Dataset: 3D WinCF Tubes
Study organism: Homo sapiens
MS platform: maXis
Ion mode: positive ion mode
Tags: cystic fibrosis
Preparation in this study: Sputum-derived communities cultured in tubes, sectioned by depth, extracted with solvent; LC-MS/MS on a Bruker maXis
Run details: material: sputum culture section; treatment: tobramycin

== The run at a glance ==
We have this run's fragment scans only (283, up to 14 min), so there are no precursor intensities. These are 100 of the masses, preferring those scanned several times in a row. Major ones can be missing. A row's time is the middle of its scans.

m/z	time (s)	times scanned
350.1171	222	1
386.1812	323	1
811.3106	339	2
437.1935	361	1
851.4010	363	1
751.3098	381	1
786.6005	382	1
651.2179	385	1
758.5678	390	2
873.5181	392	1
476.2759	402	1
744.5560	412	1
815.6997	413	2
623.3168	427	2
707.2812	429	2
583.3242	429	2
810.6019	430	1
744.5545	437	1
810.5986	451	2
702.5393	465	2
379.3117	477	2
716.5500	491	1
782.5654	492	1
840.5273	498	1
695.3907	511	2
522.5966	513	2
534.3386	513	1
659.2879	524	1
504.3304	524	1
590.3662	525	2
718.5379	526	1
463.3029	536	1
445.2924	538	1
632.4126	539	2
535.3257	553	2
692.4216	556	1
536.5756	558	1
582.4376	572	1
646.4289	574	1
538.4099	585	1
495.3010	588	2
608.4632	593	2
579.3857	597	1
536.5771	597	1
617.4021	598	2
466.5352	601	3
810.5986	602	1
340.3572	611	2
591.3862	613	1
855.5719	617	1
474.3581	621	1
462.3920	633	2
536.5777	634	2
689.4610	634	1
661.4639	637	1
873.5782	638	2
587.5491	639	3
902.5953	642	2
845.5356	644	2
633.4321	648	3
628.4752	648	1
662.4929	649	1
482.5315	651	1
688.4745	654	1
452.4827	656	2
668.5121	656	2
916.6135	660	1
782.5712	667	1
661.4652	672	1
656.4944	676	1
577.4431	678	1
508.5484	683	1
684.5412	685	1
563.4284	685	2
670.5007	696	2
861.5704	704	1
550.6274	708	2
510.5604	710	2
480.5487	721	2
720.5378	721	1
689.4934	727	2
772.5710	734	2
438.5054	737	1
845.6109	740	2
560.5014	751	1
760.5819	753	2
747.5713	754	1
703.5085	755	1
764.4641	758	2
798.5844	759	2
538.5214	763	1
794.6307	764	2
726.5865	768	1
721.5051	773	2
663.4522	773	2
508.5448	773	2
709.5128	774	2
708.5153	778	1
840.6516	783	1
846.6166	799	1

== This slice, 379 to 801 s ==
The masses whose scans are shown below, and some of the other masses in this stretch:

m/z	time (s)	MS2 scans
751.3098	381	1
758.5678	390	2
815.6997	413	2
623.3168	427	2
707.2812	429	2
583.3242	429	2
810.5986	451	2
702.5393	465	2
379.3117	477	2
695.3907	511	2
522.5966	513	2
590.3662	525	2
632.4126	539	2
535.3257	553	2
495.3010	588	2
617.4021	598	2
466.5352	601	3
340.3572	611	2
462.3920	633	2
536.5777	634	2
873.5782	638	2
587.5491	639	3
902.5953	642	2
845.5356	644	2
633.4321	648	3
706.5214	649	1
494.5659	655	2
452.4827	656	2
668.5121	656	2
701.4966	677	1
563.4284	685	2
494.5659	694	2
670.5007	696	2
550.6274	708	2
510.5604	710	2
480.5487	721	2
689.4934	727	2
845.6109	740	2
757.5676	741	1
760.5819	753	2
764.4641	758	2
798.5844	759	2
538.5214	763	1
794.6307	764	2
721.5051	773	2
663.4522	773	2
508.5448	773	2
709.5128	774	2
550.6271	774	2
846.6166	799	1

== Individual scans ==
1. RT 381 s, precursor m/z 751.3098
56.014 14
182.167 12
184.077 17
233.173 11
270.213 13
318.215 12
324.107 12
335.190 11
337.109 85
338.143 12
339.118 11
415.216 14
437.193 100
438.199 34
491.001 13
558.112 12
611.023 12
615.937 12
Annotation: Small ions: 56.014 C2H2NO+. Formula candidates: C40H51N2O8S2+ 0.16.

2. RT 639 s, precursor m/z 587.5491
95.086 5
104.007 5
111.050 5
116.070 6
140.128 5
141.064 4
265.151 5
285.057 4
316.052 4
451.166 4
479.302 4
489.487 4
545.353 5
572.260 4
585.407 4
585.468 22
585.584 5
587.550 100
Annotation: Ion formula probably C36H72N2NaO2+. Another ion of the same compound would help confirm this.

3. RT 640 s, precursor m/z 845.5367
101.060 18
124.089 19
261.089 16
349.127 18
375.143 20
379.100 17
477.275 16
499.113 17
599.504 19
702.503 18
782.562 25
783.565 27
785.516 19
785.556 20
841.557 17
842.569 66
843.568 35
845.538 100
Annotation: Losses from the precursor: C2H4O2 to 785.516. Small ions: 101.060 C5H9O2+.

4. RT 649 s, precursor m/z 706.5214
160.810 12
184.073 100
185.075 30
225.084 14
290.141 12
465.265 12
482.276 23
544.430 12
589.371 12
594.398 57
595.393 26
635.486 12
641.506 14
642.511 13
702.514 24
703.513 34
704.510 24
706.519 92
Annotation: Unknown.

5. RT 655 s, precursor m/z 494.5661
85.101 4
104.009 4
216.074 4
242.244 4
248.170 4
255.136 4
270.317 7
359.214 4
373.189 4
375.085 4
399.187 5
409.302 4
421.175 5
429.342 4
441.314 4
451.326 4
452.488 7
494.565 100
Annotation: Ion formula probably C34H72N+.

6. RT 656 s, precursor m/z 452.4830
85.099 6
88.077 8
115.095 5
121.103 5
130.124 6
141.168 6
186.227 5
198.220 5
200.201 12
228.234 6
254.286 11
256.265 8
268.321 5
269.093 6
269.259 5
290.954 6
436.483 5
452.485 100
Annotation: Ion formula probably C30H62NO+. This scan alone may not settle the call.

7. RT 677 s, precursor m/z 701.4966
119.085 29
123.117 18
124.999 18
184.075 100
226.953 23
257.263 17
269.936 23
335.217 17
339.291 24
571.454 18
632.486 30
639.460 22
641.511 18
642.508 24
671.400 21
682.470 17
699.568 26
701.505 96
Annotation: Small ions: 123.117 C9H15+, 119.085 C9H11+.

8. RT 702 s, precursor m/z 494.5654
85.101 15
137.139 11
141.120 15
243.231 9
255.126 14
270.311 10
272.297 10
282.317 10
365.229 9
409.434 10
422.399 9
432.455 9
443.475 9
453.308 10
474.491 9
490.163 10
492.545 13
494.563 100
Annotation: Ion formula probably C34H72N+.

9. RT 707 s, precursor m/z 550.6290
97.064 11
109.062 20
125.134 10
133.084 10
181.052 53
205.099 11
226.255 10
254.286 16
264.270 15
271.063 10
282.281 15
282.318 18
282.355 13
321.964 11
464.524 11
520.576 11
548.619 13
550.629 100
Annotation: Ion formula probably C38H80N+. This scan alone may not settle the call. Much of the strong signal is not assigned to this ion.

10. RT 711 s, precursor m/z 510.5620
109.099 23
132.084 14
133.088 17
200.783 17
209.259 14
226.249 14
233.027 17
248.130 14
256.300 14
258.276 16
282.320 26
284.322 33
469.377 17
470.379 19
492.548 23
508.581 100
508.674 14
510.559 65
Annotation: Losses from the precursor: H2O to 492.548.

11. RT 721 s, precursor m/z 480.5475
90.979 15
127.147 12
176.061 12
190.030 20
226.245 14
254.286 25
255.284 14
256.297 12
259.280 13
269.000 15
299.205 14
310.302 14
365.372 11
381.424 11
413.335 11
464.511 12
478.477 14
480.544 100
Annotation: Ion formula probably C33H70N+. This scan alone may not settle the call. Much of the strong signal is not assigned to this ion.

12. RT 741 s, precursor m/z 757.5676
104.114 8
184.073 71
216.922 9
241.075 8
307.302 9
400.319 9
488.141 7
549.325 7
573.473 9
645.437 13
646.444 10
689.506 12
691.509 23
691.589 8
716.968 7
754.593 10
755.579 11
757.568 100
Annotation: Losses from the precursor: C5H8 to 689.506.

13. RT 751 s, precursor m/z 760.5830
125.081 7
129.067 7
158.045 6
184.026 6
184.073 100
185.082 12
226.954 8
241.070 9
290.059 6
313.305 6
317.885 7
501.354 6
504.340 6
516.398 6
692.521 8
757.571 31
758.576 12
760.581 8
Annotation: Probably PC 34:1, C42H82NO8P, as [M+H]+. Estimated probability 0.75.
Assigned peaks: 760.581 precursor; 692.521 C37H75NO8P+ (C5H8 lost); 504.340 C26H51NO6P+; 501.354 C24H54O8P+; 184.073 C5H15NO4P+; 158.045 C6H8NO4+

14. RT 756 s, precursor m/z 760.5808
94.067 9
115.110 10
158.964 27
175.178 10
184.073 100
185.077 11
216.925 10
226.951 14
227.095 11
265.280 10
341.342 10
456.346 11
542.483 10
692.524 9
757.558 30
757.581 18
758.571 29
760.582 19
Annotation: PC 34:1, C42H82NO8P, [M+H]+; phosphatidylcholine by its class-specific fragments.
Assigned peaks: 760.582 precursor; 692.524 C37H75NO8P+ (C5H8 lost); 456.346 C22H51NO6P+; 341.342 C22H45O2+; 184.073 C5H15NO4P+

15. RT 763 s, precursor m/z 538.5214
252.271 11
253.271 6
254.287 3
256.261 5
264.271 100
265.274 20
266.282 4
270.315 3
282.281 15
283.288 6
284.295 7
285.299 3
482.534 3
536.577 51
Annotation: Fragments are those of a ceramide. Mass fits Cer 18:1;O2/16:0, C34H67NO3, as [M+H]+.
Assigned peaks: 284.295 C18H38NO+; 256.261 C16H34NO+

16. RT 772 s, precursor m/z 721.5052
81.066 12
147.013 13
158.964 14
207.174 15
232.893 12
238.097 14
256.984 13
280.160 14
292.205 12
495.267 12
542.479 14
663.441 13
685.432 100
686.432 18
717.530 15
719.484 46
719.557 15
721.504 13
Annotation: Ion formula probably C44H70N2O4P+. Another ion of the same compound would help confirm this. Much of the strong signal is not assigned to this ion.

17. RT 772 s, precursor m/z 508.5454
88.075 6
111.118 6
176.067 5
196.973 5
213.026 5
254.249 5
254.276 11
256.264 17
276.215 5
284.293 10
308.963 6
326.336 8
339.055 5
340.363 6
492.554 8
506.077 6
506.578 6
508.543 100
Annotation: Ion formula probably C34H70NO+.

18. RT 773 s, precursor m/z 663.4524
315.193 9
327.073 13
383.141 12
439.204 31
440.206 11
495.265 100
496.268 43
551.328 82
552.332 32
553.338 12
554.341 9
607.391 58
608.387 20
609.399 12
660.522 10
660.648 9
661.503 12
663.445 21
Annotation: Level 3: C42H63O4P | [M+H]+ | Tris(2,4-di-tert-butylphenyl)phosphate or isomer | CC(C)(C)c1ccc(OP(=O)(Oc2ccc(C(C)(C)C)cc2C(C)(C)C)Oc2ccc(C(C)(C)C)cc2C(C)(C)C)c(C(C)(C)C)c1.
Assigned peaks: 663.445 precursor; 607.391 C38H56O4P+ (C4H8 lost); 551.328 C34H48O4P+; 495.265 C30H40O4P+; 439.204 C26H32O4P+; 383.141 C22H24O4P+

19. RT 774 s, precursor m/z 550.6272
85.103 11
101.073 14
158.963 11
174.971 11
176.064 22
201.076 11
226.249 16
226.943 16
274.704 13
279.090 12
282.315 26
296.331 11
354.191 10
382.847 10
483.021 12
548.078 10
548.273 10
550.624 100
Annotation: Ion formula probably C38H80N+. Much of the strong signal is not assigned to this ion.

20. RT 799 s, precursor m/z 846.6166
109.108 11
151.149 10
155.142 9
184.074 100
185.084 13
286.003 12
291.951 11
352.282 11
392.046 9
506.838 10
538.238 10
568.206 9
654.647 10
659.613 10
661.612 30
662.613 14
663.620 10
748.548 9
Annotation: Level 3: PS 40:1 | C46H88NO10P | [M+H]+.
Assigned peaks: 748.548 C40H79NO9P+ (C6H10O lost); 661.612 C43H81O4+; 654.647 C45H84NO+; 352.282 C21H38NO3+; 155.142 C10H19O+

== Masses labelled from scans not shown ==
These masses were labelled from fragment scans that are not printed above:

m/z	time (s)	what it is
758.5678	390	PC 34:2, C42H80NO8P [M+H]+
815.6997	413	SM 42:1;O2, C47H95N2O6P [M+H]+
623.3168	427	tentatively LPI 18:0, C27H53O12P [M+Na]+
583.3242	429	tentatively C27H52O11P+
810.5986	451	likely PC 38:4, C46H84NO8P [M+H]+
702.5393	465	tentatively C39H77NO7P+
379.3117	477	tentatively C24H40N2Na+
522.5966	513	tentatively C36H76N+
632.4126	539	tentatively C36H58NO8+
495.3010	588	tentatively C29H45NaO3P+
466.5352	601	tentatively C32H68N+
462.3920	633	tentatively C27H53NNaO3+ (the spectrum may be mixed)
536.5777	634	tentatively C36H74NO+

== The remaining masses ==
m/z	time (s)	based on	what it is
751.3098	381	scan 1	no label
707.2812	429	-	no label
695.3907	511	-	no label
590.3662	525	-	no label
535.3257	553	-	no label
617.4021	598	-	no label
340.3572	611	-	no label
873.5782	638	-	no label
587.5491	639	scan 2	tentatively C36H72N2NaO2+
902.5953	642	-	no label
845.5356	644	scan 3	no label
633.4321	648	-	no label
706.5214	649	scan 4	no label
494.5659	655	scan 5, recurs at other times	tentatively C34H72N+ (perhaps background, or a peak's tail)
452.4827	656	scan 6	tentatively C30H62NO+
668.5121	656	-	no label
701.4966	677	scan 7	no label
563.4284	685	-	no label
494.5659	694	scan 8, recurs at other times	tentatively C34H72N+ (perhaps background, or a peak's tail)
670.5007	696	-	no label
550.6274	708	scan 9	tentatively C38H80N+ (the spectrum may be mixed)
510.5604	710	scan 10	no label
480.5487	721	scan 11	tentatively C33H70N+ (the spectrum may be mixed)
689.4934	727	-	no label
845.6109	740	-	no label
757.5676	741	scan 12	no label
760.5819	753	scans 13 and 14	likely PC 34:1, C42H82NO8P [M+H]+
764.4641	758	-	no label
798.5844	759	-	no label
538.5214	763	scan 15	Cer 18:1;O2/16:0, C34H67NO3 [M+H]+
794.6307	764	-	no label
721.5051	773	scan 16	tentatively C44H70N2O4P+ (the spectrum may be mixed)
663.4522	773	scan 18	tentatively Tris(2,4-di-tert-butylphenyl)phosphate or an isomer, C42H63O4P [M+H]+, usually a lab contaminant
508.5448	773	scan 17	tentatively C34H70NO+
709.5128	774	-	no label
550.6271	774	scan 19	tentatively C38H80N+ (the spectrum may be mixed)
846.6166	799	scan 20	PS 40:1, C46H88NO10P [M+H]+